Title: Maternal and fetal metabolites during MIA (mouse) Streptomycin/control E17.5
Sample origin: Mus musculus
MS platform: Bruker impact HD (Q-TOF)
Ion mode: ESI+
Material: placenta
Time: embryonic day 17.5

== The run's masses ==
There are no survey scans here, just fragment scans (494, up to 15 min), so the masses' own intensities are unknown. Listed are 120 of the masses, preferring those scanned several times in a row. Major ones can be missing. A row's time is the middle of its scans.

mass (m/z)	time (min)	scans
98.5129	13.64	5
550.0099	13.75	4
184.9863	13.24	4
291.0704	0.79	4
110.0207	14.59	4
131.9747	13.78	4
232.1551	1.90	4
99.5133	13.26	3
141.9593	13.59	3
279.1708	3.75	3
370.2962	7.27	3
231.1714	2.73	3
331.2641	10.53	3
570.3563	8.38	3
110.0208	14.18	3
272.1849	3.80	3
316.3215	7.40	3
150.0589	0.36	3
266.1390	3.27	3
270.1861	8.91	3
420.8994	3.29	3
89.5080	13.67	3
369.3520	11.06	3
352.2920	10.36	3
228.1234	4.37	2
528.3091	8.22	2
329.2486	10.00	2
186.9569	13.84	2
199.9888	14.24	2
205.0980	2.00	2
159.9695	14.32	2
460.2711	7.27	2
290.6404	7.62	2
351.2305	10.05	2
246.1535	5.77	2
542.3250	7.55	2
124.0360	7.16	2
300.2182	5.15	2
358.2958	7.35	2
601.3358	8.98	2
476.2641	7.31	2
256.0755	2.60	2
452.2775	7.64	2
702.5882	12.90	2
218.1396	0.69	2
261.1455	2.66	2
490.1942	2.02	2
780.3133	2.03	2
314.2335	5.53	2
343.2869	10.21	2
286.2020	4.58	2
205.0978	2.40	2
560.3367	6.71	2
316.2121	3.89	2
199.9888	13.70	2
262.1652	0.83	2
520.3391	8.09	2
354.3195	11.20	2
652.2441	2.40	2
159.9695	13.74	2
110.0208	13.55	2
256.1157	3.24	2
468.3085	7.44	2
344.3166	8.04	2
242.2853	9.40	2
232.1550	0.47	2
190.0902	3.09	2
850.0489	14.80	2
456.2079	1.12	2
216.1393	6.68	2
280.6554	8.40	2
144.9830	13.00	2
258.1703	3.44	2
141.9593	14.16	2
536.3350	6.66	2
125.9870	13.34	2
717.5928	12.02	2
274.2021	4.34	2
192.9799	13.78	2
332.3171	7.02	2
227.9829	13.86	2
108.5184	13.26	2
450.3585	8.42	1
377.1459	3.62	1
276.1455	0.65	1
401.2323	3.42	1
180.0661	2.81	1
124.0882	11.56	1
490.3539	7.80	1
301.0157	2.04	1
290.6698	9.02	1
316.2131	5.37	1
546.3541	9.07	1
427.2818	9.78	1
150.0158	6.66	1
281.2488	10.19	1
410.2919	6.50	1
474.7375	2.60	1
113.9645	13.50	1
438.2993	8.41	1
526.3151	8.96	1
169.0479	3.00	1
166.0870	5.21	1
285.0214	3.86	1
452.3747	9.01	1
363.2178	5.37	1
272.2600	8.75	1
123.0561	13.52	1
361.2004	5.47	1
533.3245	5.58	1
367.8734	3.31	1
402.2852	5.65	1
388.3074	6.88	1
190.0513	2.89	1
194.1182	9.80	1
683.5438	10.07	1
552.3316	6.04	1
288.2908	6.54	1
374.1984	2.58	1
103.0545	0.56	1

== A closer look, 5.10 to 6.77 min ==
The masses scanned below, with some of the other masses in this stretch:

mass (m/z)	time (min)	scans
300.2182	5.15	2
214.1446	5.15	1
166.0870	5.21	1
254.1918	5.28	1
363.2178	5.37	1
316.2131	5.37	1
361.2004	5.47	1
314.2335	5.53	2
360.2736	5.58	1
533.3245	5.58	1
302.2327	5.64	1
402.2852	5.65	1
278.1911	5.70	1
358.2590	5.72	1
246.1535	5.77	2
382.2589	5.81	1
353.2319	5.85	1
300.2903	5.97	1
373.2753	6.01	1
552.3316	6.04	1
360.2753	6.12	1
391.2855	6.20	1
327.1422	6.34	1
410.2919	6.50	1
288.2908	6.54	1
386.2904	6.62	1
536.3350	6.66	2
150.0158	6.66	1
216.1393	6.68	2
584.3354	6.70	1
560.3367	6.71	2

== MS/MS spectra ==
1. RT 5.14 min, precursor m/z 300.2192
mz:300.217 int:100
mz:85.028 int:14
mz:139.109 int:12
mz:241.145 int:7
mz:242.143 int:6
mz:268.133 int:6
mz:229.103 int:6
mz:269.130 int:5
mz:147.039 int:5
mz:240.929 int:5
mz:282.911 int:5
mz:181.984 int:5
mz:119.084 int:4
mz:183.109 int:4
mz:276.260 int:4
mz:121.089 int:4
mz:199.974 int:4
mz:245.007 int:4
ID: Composition C16H30NO4+; not identified further. A better scan would help confirm this.

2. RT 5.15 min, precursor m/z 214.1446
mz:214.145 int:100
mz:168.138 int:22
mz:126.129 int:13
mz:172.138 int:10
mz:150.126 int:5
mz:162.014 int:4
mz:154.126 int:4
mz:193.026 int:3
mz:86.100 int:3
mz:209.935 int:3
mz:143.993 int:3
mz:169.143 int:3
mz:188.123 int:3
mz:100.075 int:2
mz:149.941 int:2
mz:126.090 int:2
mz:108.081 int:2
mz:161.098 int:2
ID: Composition C11H20NO3+; not identified further. A better scan would help confirm this.

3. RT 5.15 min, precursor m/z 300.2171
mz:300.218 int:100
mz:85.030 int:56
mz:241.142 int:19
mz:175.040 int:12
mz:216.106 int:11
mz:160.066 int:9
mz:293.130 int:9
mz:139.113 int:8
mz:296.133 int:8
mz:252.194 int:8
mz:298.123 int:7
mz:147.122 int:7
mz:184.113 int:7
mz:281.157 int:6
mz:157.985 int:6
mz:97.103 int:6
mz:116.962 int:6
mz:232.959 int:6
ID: C16H30NO4+; most likely C16H29NO4 as [M+H]+. No structure assigned.

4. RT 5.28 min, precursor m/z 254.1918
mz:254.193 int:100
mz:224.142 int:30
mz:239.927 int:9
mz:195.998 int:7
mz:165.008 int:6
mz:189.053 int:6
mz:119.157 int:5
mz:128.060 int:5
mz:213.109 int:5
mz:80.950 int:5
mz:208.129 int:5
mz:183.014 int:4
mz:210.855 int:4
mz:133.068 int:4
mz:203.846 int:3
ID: Tentative composition C18H24N+. A better scan would help confirm this.

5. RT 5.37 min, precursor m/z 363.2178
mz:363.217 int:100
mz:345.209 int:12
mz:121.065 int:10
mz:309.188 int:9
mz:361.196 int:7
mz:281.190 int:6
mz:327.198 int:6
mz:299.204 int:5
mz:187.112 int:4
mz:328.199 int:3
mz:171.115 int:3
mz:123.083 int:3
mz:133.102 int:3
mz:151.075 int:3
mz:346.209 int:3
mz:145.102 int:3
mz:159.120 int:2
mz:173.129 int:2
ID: C21H31O5+; most likely C21H30O5 as [M+H]+. No structure assigned.
Fragment ions: m/z 363.217 C21H31O5+ (precursor); m/z 345.209 C21H29O4+; m/z 327.198 C21H27O3+; m/z 309.188 C21H25O2+; m/z 299.204 C20H27O2+; m/z 281.190 C20H25O+; m/z 187.112 C13H15O+; m/z 151.075 C9H11O2+; m/z 145.102 C11H13+; m/z 133.102 C10H13+; m/z 121.065 C8H9O+
Structure candidates for C21H30O5 [M+H]+, most likely first: 18-hydroxycorticosterone, CC12CCC(=O)C=C1CCC1C2C(O)CC2(CO)C(C(=O)CO)CCC12 0.24; CC12CCC(=O)C=C1CCC1C2C(O)CC2(C)C(C(O)C(=O)O)CCC12 0.12; CC12CCC(=O)C=C1CCC1C3CCC(O)(C(=O)CO)C3(C)CCC12O 0.11; Hydrocortisone, CC12CCC(=O)C=C1CCC1C2C(O)CC2(C)C1CCC2(O)C(=O)CO 0.09; 6-Hydroxycorticosterone, CC12CCC(=O)C=C1C(O)CC1C2C(O)CC2(C)C(C(=O)CO)CCC12 0.06; none of these 0.38

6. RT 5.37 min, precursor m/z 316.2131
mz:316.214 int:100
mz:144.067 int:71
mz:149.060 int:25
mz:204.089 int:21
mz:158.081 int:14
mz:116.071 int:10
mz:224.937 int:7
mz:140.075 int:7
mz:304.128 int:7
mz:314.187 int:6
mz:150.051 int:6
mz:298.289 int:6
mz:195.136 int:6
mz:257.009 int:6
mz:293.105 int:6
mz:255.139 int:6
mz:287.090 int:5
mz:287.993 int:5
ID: C16H30NO5+; most likely C16H29NO5 as [M+H]+. No structure assigned.
Fragment ions: m/z 316.214 C16H30NO5+ (precursor); m/z 204.089 C8H14NO5+; m/z 158.081 C7H12NO3+; m/z 149.060 C9H9O2+; m/z 144.067 C6H10NO3+; m/z 116.071 C5H10NO2+

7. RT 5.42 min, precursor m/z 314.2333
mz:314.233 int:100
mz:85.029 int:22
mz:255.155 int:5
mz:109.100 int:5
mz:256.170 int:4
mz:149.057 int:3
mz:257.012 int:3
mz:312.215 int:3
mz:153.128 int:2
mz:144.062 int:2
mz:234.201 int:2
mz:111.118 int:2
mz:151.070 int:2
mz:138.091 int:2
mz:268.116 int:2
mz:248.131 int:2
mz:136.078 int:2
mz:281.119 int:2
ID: Composition C17H32NO4+; not identified further. Likely class: Fatty Acyls.
Fragment ions: m/z 314.233 C17H32NO4+ (precursor); m/z 153.128 C10H17O+; m/z 138.091 C8H12NO+; m/z 136.078 C8H10NO+; m/z 111.118 C8H15+; m/z 85.029 C4H5O2+

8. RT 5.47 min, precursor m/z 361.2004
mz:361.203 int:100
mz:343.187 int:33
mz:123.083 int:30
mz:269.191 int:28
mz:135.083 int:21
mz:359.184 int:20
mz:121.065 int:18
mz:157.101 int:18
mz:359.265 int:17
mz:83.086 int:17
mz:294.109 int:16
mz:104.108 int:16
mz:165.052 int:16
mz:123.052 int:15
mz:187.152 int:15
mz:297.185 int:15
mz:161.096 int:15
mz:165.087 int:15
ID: Tentative composition C21H29O5+.

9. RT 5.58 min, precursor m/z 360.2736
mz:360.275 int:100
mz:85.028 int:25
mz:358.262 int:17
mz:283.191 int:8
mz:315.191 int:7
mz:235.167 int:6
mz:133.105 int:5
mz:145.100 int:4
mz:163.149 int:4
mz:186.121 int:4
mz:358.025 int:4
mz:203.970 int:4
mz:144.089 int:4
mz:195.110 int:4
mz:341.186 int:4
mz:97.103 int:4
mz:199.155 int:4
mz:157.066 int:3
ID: Fragments with one fitting formula: 163.149 C12H19+, 97.103 C7H13+. Ranked ion formulas (unconfirmed): C19H38NO5+ 0.17. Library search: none.

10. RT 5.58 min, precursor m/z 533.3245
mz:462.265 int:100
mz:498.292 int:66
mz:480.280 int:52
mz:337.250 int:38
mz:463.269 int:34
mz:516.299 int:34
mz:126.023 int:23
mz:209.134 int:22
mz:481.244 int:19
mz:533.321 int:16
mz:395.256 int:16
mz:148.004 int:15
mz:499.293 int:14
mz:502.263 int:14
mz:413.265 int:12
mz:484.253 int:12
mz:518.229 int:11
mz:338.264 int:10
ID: Likely Taurocholic acid, CC(CCC(=O)NCCS(=O)(=O)O)C1CCC2C3C(O)CC4CC(O)CCC4(C)C3CC(O)C12C or a close isomer (C26H45NO7S, [M+NH4]+).
Fragment ions: m/z 516.299 C26H46NO7S+; m/z 498.292 C26H44NO6S+; m/z 480.280 C26H42NO5S+; m/z 395.256 C21H35N2O5+; m/z 337.250 C19H33N2O3+; m/z 126.023 C2H8NO3S+
Structure candidates for C26H45NO7S [M+NH4]+, most likely first: Taurocholic acid, CC(CCC(=O)NCCS(=O)(=O)O)C1CCC2C3C(O)CC4CC(O)CCC4(C)C3CC(O)C12C 0.37; CC(CCC(=O)NCCS(=O)(=O)O)C1CCC2C3(O)CCC4CC(O)CCC4(C)C3CC(O)C12C 0.09; CC(CCC(=O)NCCS(=O)(=O)O)C1CCC2C3C(O)CC4CC(O)CCC4(C)C3(O)CCC12C 0.05; CC1CC(O)CC2CC(O)C3C(CC(O)C4(C)C(C(C)CCC(=O)NCCS(=O)(=O)O)CCC34)C12 0.05; CC(CCC(=O)NCCS(=O)(=O)O)C1C(O)CC2C3C(O)CC4CC(O)CCC4(C)C3CCC21C 0.04; none of these 0.40

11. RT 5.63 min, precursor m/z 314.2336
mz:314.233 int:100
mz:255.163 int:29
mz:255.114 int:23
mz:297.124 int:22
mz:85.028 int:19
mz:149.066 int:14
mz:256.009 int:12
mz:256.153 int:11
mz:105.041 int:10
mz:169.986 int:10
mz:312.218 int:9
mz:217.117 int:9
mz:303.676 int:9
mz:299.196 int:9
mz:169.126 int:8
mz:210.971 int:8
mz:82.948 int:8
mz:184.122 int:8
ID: Tentative composition C17H32NO4+.

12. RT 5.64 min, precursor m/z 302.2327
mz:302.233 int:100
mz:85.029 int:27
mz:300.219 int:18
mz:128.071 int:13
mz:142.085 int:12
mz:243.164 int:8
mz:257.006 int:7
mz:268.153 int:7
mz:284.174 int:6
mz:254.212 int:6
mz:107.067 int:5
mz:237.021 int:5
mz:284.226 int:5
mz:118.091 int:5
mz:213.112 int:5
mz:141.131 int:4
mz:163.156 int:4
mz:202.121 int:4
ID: C16H32NO4+; most likely C16H31NO4 as [M+H]+. No structure assigned.

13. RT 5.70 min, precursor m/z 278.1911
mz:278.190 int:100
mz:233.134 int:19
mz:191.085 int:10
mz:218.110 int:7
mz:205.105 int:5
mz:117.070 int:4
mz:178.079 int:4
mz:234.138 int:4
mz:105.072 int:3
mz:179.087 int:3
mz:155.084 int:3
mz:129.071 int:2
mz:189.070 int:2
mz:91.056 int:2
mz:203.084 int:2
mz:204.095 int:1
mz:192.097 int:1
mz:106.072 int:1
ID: Composition C20H24N+; not identified further. Likely class: Dibenzocycloheptenes.
Fragment ions: m/z 278.190 C20H24N+ (precursor); m/z 233.134 C18H17+; m/z 191.085 C15H11+; m/z 179.087 C14H11+; m/z 129.071 C10H9+; m/z 117.070 C9H9+; m/z 91.056 C7H7+

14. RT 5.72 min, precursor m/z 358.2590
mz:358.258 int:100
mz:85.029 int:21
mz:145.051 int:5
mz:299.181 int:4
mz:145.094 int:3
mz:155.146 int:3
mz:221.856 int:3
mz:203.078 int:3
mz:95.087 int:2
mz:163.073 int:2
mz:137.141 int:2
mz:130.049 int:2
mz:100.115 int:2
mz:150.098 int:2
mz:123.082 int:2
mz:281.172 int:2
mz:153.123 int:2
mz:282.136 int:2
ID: Tentative composition C19H36NO5+. Likely class: Fatty Acyls.
Fragment ions: m/z 358.258 C19H36NO5+ (precursor); m/z 145.051 C6H9O4+; m/z 123.082 C8H11O+; m/z 95.087 C7H11+; m/z 85.029 C4H5O2+

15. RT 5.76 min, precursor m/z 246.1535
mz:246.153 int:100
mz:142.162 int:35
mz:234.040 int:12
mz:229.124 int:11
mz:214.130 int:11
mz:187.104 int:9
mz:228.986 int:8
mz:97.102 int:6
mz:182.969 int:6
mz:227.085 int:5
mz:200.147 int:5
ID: Composition C12H24NO2S+; not identified further. A better scan would help confirm this.

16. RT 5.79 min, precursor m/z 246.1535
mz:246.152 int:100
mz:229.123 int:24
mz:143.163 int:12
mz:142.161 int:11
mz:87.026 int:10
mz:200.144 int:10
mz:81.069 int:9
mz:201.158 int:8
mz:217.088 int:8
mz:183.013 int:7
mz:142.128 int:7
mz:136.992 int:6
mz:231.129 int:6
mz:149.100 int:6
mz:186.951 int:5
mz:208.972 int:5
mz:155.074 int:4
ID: Composition C12H24NO2S+; not identified further. A better scan would help confirm this.

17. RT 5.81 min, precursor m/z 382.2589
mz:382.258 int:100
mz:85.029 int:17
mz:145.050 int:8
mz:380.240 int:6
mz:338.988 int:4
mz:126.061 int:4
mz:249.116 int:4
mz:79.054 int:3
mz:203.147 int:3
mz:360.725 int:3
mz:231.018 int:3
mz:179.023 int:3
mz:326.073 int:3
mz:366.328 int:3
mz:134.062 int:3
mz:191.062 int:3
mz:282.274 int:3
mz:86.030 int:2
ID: Level 3: CAR 14:3;O | C21H35NO5 | [M+H]+.
Fragment ions: m/z 382.258 C21H36NO5+ (precursor); m/z 145.050 C6H9O4+; m/z 85.029 C4H5O2+; m/z 79.054 C6H7+

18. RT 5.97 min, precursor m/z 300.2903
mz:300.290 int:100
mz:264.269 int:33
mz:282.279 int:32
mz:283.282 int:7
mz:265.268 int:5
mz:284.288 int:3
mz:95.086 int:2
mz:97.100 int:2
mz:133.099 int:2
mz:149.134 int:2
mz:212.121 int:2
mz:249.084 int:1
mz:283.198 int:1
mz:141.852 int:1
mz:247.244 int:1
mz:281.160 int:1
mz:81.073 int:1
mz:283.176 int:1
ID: C18H38NO2+; most likely C18H37NO2 as [M+H]+. No structure assigned. A better scan would help confirm this.
Fragment ions: m/z 300.290 C18H38NO2+ (precursor); m/z 282.279 C18H36NO+; m/z 264.269 C18H34N+; m/z 247.244 C18H31+; m/z 149.134 C11H17+; m/z 97.100 C7H13+; m/z 95.086 C7H11+

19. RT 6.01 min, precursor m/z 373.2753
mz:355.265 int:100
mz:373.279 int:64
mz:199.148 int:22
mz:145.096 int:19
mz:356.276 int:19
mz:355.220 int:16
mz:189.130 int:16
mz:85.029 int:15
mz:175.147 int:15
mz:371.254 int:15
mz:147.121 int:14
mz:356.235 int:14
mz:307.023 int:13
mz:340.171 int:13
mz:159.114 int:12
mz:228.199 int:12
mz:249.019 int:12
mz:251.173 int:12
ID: Composition C24H37O3+; not identified further.

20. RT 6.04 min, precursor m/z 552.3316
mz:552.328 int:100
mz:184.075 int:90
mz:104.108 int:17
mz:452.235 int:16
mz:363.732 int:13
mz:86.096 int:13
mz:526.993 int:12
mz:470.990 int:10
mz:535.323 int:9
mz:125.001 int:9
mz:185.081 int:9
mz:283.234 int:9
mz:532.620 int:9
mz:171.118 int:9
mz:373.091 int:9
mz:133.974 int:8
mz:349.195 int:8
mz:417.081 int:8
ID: A weak lead: PC 18:1;O, C26H50NO9P, [M+H]+.
Fragment ions: m/z 552.328 C26H51NO9P+ (precursor); m/z 171.118 C13H15+; m/z 125.001 C2H6O4P+; m/z 104.108 C5H14NO+; m/z 86.096 C5H12N+

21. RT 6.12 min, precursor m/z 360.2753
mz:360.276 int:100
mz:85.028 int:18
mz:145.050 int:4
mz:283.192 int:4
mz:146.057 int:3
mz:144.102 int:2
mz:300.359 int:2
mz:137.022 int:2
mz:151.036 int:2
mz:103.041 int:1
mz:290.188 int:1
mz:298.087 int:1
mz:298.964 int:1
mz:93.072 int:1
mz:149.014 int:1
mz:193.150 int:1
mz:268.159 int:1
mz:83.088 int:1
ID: Level 3: CAR 12:0;O | C19H37NO5 | [M+H]+.
Fragment ions: m/z 360.276 C19H38NO5+ (precursor); m/z 283.192 C16H27O4+; m/z 145.050 C6H9O4+; m/z 144.102 C7H14NO2+; m/z 85.028 C4H5O2+

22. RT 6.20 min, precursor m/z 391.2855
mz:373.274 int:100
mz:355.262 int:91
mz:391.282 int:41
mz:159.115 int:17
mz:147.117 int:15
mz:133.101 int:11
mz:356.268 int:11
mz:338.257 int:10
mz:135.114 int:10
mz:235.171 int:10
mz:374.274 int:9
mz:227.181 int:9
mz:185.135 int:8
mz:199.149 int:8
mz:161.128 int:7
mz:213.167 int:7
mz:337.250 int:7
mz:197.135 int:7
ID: Composition C24H39O4+; not identified further.
Fragment ions: m/z 373.274 C24H37O3+; m/z 355.262 C24H35O2+; m/z 235.171 C15H23O2+; m/z 227.181 C17H23+; m/z 199.149 C15H19+; m/z 185.135 C14H17+; m/z 147.117 C11H15+; m/z 133.101 C10H13+

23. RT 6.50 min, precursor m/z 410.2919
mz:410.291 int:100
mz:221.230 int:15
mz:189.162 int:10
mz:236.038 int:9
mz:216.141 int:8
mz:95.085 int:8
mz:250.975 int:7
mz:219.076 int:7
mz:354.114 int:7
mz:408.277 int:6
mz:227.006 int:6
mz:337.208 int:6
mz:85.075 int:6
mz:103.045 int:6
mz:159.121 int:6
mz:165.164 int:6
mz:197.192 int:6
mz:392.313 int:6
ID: Tentative composition C23H40NO5+.

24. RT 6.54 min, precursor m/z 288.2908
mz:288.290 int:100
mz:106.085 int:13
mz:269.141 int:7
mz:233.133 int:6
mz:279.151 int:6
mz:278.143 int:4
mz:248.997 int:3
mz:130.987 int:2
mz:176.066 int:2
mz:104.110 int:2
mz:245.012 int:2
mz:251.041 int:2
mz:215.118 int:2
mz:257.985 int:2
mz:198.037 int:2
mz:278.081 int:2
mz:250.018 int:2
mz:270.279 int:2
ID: Tentative composition C17H38NO2+.

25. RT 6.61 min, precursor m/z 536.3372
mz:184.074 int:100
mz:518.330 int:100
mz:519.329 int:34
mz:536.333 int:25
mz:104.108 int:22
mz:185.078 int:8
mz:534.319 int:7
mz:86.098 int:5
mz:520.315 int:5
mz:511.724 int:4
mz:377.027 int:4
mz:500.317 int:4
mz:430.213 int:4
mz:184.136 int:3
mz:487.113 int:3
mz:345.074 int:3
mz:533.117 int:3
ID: C26H51NO8P+; most likely C26H50NO8P as [M+H]+. No structure assigned. Likely class: Glycerophospholipids.
Fragment ions: m/z 536.333 C26H51NO8P+ (precursor); m/z 518.330 C26H49NO7P+; m/z 184.074 C5H15NO4P+; m/z 104.108 C5H14NO+

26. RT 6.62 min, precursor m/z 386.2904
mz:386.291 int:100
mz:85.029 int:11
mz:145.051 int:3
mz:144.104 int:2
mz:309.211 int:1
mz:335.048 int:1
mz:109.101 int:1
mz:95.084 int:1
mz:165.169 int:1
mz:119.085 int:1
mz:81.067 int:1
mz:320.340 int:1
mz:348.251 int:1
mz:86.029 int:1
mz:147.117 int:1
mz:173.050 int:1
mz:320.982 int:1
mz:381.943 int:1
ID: Fragments are those of a acylcarnitine. Mass fits CAR 14:1;O, C21H39NO5, as [M+H]+.
Fragment ions: m/z 386.291 C21H40NO5+ (precursor); m/z 147.117 C11H15+; m/z 145.051 C6H9O4+; m/z 144.104 C7H14NO2+; m/z 119.085 C9H11+; m/z 109.101 C8H13+; m/z 85.029 C4H5O2+

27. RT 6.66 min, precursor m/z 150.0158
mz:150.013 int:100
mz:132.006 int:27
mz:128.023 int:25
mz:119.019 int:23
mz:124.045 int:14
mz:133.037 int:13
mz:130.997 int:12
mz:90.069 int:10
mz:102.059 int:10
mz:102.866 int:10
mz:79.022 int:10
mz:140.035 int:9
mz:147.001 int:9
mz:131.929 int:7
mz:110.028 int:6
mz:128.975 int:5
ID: Mass differences fit H2O to 132.006. No confident formula. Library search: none.

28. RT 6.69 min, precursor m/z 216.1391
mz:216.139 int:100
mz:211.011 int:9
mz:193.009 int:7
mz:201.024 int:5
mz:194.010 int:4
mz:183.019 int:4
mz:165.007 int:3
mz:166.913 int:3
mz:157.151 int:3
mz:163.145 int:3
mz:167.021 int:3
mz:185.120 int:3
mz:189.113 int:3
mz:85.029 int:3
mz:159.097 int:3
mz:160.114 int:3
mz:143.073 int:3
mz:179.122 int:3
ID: Tentative composition C14H18NO+. A better scan would help confirm this.

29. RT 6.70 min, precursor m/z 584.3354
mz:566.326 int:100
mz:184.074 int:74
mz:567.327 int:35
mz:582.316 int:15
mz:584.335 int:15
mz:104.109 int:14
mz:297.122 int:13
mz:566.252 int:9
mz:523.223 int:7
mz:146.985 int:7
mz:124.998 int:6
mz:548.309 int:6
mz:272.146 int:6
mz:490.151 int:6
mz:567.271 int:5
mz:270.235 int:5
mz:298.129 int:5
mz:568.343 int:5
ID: C30H51NO8P+; most likely C30H50NO8P as [M+H]+. No structure assigned.
Fragment ions: m/z 584.335 C30H51NO8P+ (precursor); m/z 566.326 C30H49NO7P+; m/z 272.146 C20H18N+; m/z 184.074 C5H15NO4P+; m/z 146.985 C4H4O4P+

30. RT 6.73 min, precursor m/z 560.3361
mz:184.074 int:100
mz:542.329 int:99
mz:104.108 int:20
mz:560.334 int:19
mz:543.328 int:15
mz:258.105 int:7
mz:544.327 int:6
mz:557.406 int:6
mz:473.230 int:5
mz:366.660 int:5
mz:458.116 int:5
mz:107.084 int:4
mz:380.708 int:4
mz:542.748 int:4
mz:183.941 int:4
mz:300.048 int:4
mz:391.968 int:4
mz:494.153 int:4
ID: Probably LPC 20:4;O, C28H50NO8P, as [M+H]+. A better scan would help confirm this.
Fragment ions: m/z 560.334 C28H51NO8P+ (precursor); m/z 542.329 C28H49NO7P+; m/z 473.230 C23H38O8P+; m/z 184.074 C5H15NO4P+; m/z 104.108 C5H14NO+

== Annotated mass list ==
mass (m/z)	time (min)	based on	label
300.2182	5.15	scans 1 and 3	probably C16H29NO4 [M+H]+
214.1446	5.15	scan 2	probably C11H20NO3+
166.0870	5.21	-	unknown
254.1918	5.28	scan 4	tentatively C18H24N+
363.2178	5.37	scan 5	probably C21H30O5 [M+H]+
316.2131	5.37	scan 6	probably C16H29NO5 [M+H]+
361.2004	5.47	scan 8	tentatively C21H29O5+
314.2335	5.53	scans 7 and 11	C17H32NO4+
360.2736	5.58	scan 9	unknown
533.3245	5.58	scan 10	likely Taurocholic acid or an isomer, C26H45NO7S [M+NH4]+
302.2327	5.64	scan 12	probably C16H31NO4 [M+H]+
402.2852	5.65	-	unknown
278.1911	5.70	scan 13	C20H24N+
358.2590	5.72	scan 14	tentatively C19H36NO5+
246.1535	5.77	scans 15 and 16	probably C12H24NO2S+
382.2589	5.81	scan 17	CAR 14:3;O, C21H35NO5 [M+H]+
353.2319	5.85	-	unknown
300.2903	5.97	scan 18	probably C18H37NO2 [M+H]+
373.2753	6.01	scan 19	probably C24H37O3+
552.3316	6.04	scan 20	tentatively PC 18:1;O, C26H50NO9P [M+H]+
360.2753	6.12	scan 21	CAR 12:0;O, C19H37NO5 [M+H]+
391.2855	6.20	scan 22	C24H39O4+
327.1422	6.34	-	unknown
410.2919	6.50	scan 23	tentatively C23H40NO5+
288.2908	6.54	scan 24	tentatively C17H38NO2+
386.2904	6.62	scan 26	CAR 14:1;O, C21H39NO5 [M+H]+
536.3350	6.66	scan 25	probably C26H50NO8P [M+H]+
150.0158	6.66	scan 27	unknown
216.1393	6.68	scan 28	tentatively C14H18NO+
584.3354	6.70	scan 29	probably C30H50NO8P [M+H]+
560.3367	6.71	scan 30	likely LPC 20:4;O, C28H50NO8P [M+H]+